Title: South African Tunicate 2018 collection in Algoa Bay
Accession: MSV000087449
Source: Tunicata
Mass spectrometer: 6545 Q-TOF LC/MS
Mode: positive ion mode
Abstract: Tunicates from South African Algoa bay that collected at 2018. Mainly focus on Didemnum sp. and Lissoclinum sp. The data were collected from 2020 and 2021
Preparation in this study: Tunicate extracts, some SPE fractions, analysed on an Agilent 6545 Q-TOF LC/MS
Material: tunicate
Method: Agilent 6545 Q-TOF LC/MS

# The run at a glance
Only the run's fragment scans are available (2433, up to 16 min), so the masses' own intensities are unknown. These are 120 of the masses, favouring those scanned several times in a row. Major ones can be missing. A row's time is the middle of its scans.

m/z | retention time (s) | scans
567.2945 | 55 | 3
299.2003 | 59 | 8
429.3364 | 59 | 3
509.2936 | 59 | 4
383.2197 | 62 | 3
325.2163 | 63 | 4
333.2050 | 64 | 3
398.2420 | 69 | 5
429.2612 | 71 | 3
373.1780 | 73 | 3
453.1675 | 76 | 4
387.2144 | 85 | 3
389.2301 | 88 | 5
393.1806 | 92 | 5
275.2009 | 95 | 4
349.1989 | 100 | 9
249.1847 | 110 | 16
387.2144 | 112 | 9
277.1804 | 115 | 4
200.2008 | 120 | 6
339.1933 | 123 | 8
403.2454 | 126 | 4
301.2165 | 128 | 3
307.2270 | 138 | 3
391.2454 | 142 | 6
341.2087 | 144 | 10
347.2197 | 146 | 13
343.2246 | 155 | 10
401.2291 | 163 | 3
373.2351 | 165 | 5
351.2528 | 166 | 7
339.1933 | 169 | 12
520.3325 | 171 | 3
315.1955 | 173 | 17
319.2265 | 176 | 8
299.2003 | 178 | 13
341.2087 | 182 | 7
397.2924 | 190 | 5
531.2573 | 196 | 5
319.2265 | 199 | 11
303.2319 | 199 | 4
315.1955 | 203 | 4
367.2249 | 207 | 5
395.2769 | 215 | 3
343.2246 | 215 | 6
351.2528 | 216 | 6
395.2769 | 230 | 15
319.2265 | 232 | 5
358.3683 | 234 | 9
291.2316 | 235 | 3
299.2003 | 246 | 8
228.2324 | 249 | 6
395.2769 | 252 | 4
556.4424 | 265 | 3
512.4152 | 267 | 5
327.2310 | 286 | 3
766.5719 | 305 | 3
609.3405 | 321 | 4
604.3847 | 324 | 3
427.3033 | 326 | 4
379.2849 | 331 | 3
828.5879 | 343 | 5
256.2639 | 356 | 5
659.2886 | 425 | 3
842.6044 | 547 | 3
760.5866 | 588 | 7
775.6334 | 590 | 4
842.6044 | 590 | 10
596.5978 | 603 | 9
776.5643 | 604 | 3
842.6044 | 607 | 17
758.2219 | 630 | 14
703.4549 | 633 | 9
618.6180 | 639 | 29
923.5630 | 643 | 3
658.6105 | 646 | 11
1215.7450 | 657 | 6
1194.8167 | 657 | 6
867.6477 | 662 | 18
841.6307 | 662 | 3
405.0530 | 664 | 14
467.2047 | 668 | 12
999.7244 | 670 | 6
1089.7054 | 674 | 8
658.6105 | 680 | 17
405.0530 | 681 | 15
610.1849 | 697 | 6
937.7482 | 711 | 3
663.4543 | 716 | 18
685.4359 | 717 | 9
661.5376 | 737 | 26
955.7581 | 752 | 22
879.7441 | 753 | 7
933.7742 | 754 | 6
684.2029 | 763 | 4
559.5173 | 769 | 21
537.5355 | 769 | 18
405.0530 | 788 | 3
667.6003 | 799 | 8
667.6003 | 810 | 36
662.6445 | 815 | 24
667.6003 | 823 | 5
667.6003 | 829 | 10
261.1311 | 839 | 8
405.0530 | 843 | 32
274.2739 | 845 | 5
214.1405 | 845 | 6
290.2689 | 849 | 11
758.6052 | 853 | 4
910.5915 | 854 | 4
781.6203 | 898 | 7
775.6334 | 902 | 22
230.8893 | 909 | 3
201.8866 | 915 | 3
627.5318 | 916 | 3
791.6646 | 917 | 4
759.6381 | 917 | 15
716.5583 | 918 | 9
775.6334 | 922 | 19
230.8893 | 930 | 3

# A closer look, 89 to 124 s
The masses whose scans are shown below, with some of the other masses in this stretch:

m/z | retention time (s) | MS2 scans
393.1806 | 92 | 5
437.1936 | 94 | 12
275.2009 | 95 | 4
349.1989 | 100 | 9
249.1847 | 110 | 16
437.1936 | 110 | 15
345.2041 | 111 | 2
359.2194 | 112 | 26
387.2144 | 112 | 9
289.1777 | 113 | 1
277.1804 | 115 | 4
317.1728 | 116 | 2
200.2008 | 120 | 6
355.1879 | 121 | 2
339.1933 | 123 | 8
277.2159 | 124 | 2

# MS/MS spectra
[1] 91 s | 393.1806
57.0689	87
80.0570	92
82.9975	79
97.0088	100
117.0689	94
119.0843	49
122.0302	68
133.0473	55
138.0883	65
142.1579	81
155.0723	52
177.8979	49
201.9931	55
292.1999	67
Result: Tentative composition C20H31ClNaO4+. A better scan would help confirm this. Some main peaks are unassigned, so the spectrum may be mixed.

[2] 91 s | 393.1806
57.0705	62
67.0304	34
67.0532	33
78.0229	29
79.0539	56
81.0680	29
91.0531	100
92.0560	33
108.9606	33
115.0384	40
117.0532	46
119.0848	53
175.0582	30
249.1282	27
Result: Tentative composition C20H31ClNaO4+. A better scan would help confirm this.

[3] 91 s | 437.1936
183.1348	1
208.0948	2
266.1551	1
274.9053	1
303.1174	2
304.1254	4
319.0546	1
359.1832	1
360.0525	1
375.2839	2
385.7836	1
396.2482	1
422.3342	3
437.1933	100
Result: Tentative composition C24H30NaO6+. A better scan would help confirm this.

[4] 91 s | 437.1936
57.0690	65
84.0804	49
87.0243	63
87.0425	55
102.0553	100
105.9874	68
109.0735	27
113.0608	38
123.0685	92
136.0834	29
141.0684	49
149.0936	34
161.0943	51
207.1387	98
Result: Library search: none. Formula: undetermined. Fragments with one fitting formula: 102.0553 C4H8NO2+, 84.0804 C5H10N+, 57.0690 C4H9+.

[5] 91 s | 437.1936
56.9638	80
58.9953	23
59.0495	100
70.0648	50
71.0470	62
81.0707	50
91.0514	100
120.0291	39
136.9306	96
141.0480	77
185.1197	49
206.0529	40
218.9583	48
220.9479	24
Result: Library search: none. Formula: undetermined. Fragments with one fitting formula: 81.0707 C6H9+, 70.0648 C4H8N+, 59.0495 C3H7O+.

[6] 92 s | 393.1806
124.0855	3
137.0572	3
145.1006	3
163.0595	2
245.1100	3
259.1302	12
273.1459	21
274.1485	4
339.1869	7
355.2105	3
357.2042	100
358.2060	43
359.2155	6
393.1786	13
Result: Tentative composition C20H31ClNaO4+.
Peak assignments: m/z 393.1786 precursor; m/z 357.2042 C20H30NaO4+ (HCl lost); m/z 273.1459 C15H22NaO3+; m/z 259.1302 C14H20NaO3+

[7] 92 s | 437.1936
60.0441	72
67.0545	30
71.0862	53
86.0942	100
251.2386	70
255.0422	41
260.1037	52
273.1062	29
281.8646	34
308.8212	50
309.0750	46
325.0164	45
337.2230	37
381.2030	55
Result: Tentative composition C24H30NaO6+. A better scan would help confirm this. Some main peaks are unassigned, so the spectrum may be mixed.

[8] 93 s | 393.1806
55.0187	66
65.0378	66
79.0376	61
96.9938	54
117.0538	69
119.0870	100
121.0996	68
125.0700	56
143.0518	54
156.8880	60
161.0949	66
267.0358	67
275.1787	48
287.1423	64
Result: Tentative composition C20H31ClNaO4+. A better scan would help confirm this.

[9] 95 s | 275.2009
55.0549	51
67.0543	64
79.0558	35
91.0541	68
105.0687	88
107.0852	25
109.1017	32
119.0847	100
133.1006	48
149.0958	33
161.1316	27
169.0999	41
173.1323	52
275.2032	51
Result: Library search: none. Formula: undetermined. Fragments with one fitting formula: 173.1323 C13H17+, 161.1316 C12H17+, 133.1006 C10H13+, 119.0847 C9H11+, 109.1017 C8H13+, 107.0852 C8H11+, 91.0541 C7H7+, 67.0543 C5H7+, 55.0549 C4H7+.

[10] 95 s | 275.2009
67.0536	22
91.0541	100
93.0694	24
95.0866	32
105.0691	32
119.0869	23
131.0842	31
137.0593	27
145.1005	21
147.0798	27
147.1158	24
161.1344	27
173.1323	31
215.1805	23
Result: Ion formula C18H27O2+; adduct and structure open.
Peak assignments: m/z 215.1805 C16H23+ (C2H4O2 lost); m/z 173.1323 C13H17+; m/z 147.1158 C11H15+; m/z 147.0798 C10H11O+; m/z 145.1005 C11H13+; m/z 137.0593 C8H9O2+; m/z 105.0691 C8H9+; m/z 93.0694 C7H9+; m/z 91.0541 C7H7+; m/z 67.0536 C5H7+
Possible structures for C18H26O2 [M+H]+ (probability): Nandrolone, CC12CCC3C4CCC(=O)C=C4CCC3C1CCC2O 0.12; none of these 0.88

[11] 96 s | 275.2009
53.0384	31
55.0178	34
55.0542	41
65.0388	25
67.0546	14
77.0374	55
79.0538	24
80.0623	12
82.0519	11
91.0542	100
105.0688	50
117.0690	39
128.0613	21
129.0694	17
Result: Ion formula C18H27O2+; adduct and structure open.
Peak assignments: m/z 129.0694 C10H9+; m/z 128.0613 C10H8+•; m/z 117.0690 C9H9+; m/z 91.0542 C7H7+; m/z 79.0538 C6H7+; m/z 67.0546 C5H7+; m/z 65.0388 C5H5+; m/z 55.0542 C4H7+; m/z 55.0178 C3H3O+; m/z 53.0384 C4H5+
Possible structures for C18H26O2 [M+H]+ (probability): Cinmethylin, Cc1ccccc1COC1CC2(C(C)C)CCC1(C)O2 0.19; Nandrolone, CC12CCC3C4CCC(=O)C=C4CCC3C1CCC2O 0.06; none of these 0.75

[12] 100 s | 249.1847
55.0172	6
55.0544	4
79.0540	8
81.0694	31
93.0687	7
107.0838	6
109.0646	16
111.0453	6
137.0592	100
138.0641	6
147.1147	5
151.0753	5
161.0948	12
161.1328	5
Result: Ion formula C16H25O2+; adduct and structure open.
Peak assignments: m/z 161.1328 C12H17+ (C4H8O2 lost); m/z 151.0753 C9H11O2+ (C7H14 lost); m/z 137.0592 C8H9O2+; m/z 109.0646 C7H9O+; m/z 81.0694 C6H9+; m/z 79.0540 C6H7+; m/z 55.0544 C4H7+; m/z 55.0172 C3H3O+

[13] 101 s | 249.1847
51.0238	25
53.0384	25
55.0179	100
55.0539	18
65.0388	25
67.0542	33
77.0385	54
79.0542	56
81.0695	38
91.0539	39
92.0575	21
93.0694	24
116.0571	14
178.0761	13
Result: Ion formula C16H25O2+; adduct and structure open.
Peak assignments: m/z 93.0694 C7H9+; m/z 91.0539 C7H7+; m/z 81.0695 C6H9+; m/z 79.0542 C6H7+; m/z 77.0385 C6H5+; m/z 67.0542 C5H7+; m/z 65.0388 C5H5+; m/z 55.0539 C4H7+; m/z 55.0179 C3H3O+; m/z 53.0384 C4H5+; m/z 51.0238 C4H3+

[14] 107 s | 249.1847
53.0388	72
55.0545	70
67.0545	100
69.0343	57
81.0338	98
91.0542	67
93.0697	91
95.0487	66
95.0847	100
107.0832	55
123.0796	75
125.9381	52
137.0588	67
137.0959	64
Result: Ion formula C16H25O2+; adduct and structure open.
Peak assignments: m/z 137.0959 C9H13O+; m/z 137.0588 C8H9O2+; m/z 123.0796 C8H11O+; m/z 95.0847 C7H11+; m/z 95.0487 C6H7O+; m/z 93.0697 C7H9+; m/z 91.0542 C7H7+; m/z 81.0338 C5H5O+; m/z 69.0343 C4H5O+; m/z 67.0545 C5H7+; m/z 55.0545 C4H7+; m/z 53.0388 C4H5+

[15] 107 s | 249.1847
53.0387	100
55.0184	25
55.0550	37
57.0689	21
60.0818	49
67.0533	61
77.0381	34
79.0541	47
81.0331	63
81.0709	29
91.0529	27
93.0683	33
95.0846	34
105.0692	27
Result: Ion formula C16H25O2+; adduct and structure open.
Peak assignments: m/z 105.0692 C8H9+; m/z 95.0846 C7H11+; m/z 81.0331 C5H5O+; m/z 79.0541 C6H7+; m/z 77.0381 C6H5+; m/z 67.0533 C5H7+; m/z 57.0689 C4H9+; m/z 55.0550 C4H7+; m/z 55.0184 C3H3O+; m/z 53.0387 C4H5+

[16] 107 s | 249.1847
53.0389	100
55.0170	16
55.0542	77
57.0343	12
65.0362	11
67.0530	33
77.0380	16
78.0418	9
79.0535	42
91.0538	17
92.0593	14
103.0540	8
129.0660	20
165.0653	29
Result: Ion formula C16H25O2+; adduct and structure open.
Peak assignments: m/z 103.0540 C8H7+; m/z 91.0538 C7H7+; m/z 79.0535 C6H7+; m/z 77.0380 C6H5+; m/z 57.0343 C3H5O+; m/z 55.0542 C4H7+; m/z 55.0170 C3H3O+; m/z 53.0389 C4H5+

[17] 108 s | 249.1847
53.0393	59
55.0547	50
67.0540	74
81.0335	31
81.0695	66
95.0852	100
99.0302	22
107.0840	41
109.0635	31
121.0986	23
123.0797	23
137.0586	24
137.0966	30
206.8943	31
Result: Ion formula C16H25O2+; adduct and structure open.
Peak assignments: m/z 137.0966 C9H13O+; m/z 123.0797 C8H11O+; m/z 95.0852 C7H11+; m/z 81.0695 C6H9+; m/z 81.0335 C5H5O+; m/z 67.0540 C5H7+; m/z 55.0547 C4H7+; m/z 53.0393 C4H5+

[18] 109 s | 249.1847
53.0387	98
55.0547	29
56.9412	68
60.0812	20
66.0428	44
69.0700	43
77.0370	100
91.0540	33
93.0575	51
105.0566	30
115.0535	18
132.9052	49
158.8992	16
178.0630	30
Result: Ion formula C16H25O2+; adduct and structure open. A better scan would help confirm this. Some main peaks are unassigned, so the spectrum may be mixed.

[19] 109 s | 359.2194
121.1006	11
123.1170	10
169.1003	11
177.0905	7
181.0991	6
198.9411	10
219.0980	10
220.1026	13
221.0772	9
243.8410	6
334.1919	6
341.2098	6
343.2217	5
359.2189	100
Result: Likely formula C20H32O4 ([M+Na]+, ion C20H32NaO4+).
Peak assignments: m/z 359.2189 precursor; m/z 341.2098 C20H30NaO3+ (H2O lost); m/z 221.0772 C10H14NaO4+; m/z 219.0980 C11H16NaO3+; m/z 177.0905 C11H13O2+; m/z 169.1003 C13H13+; m/z 123.1170 C9H15+; m/z 121.1006 C9H13+
Possible structures for C20H32O4 [M+Na]+ (probability): PGB1, CCCCCC(O)C=CC1=C(CCCCCCC(=O)O)C(=O)CC1 0.32; none of these 0.68

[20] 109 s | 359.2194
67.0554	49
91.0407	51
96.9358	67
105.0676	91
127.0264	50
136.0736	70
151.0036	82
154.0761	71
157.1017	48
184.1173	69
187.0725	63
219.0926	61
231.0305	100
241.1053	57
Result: Tentative composition C20H32NaO4+.

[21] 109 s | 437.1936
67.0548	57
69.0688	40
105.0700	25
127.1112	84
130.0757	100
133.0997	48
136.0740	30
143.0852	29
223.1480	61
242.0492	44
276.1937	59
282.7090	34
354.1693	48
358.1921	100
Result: Tentative composition C24H30NaO6+. A better scan would help confirm this.
Peak assignments: m/z 358.1921 C23H27NaO2+•; m/z 223.1480 C17H19+; m/z 143.0852 C11H11+; m/z 127.1112 C8H15O+; m/z 105.0700 C8H9+; m/z 67.0548 C5H7+

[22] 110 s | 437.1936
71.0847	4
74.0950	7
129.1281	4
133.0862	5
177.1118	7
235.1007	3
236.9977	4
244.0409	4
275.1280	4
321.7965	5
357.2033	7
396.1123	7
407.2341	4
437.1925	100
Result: Tentative composition C24H30NaO6+. A better scan would help confirm this.

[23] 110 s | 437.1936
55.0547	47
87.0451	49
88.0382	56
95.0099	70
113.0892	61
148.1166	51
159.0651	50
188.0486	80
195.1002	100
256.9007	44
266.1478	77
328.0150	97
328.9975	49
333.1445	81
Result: Tentative composition C24H30NaO6+. A better scan would help confirm this.

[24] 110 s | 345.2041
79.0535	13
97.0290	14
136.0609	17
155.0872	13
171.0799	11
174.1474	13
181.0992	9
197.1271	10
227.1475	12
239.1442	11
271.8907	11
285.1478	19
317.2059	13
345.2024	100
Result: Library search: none. Formula: undetermined. Fragments with one fitting formula: 97.0290 C5H5O2+, 79.0535 C6H7+.

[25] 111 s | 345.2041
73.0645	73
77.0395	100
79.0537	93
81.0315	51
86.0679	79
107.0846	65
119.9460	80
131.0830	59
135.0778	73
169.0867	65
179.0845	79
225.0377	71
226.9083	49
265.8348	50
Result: Tentative composition C19H30NaO4+.
Peak assignments: m/z 179.0845 C14H11+; m/z 169.0867 C9H13O3+; m/z 135.0778 C7H12NaO+; m/z 107.0846 C8H11+; m/z 81.0315 C3H6NaO+; m/z 79.0537 C6H7+; m/z 77.0395 C6H5+; m/z 73.0645 C4H9O+
Possible structures for C19H30O4 [M+Na]+ (probability): Rapanone, CCCCCCCCCCCCCC1=C(O)C(=O)C=C(O)C1=O 0.24; 8-Gingerol, CCCCCCCC(O)CC(=O)CCc1ccc(O)c(OC)c1 0.06; none of these 0.70

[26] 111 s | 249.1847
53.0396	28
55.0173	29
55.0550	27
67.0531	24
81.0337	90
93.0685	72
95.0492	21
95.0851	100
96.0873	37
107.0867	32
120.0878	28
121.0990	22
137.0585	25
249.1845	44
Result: Ion formula C16H25O2+; adduct and structure open.

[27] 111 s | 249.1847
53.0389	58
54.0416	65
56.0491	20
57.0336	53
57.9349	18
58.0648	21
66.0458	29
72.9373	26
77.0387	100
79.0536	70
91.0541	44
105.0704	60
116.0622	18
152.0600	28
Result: Likely formula C16H24O2 ([M+H]+, ion C16H25O2+).
Peak assignments: m/z 116.0622 C9H8+•; m/z 105.0704 C8H9+; m/z 91.0541 C7H7+; m/z 79.0536 C6H7+; m/z 77.0387 C6H5+; m/z 57.0336 C3H5O+; m/z 53.0389 C4H5+
Possible structures for C16H24O2 [M+H]+ (probability): Phenethyl octanoate, CCCCCCCC(=O)OCCc1ccccc1 0.29; none of these 0.71

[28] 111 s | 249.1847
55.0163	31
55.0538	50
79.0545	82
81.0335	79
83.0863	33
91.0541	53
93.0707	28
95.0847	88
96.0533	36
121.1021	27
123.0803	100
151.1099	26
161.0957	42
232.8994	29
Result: Ion formula C16H25O2+; adduct and structure open.
Peak assignments: m/z 161.0957 C11H13O+ (C5H12O lost); m/z 123.0803 C8H11O+; m/z 95.0847 C7H11+; m/z 93.0707 C7H9+; m/z 91.0541 C7H7+; m/z 83.0863 C6H11+; m/z 81.0335 C5H5O+; m/z 79.0545 C6H7+; m/z 55.0538 C4H7+

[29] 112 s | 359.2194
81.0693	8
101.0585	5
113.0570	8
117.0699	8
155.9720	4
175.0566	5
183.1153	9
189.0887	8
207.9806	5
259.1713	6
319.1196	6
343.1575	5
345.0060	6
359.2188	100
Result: Tentative composition C20H32NaO4+.

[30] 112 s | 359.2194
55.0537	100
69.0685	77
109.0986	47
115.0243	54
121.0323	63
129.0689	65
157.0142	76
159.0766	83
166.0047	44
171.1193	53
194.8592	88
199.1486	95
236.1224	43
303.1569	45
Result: Tentative composition C20H32NaO4+.

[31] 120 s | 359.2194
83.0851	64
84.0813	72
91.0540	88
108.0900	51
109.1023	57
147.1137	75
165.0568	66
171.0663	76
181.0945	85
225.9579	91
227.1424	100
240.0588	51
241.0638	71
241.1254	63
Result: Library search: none. Formula: undetermined. Fragments with one fitting formula: 91.0540 C7H7+, 84.0813 C5H10N+, 83.0851 C6H11+.

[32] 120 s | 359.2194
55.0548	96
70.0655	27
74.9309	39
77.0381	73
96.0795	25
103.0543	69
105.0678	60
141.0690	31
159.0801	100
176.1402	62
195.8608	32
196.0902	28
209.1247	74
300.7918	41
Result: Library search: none. Formula: undetermined. Fragments with one fitting formula: 141.0690 C11H9+, 103.0543 C8H7+, 77.0381 C6H5+, 70.0655 C4H8N+, 55.0548 C4H7+.

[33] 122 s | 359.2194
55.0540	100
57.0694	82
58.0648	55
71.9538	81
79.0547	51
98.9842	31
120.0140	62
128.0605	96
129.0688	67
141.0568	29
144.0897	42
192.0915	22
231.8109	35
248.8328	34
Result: Tentative composition C20H32NaO4+.
Peak assignments: m/z 129.0688 C10H9+; m/z 79.0547 C6H7+; m/z 57.0694 C4H9+; m/z 55.0540 C4H7+
Possible structures for C20H32O4 [M+Na]+ (probability): PGB1, CCCCCC(O)C=CC1=C(CCCCCCC(=O)O)C(=O)CC1 0.11; none of these 0.89

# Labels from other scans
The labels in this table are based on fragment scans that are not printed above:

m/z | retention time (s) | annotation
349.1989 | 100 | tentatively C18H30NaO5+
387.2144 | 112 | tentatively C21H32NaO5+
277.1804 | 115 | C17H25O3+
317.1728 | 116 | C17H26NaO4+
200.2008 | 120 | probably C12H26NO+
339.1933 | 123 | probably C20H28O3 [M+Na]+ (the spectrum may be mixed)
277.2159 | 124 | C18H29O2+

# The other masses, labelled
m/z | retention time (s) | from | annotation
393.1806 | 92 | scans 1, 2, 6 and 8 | tentatively C20H31ClNaO4+ (the spectrum may be mixed)
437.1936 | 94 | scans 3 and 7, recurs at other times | tentatively C24H30NaO6+ (perhaps background, or a peak's tail)
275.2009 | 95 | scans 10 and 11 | C18H27O2+
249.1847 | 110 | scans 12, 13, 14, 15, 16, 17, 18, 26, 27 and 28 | probably C16H24O2 [M+H]+
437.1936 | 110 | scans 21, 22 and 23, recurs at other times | tentatively C24H30NaO6+ (perhaps background, or a peak's tail)
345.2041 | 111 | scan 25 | tentatively C19H30NaO4+
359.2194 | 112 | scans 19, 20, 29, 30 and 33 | probably C20H32O4 [M+Na]+
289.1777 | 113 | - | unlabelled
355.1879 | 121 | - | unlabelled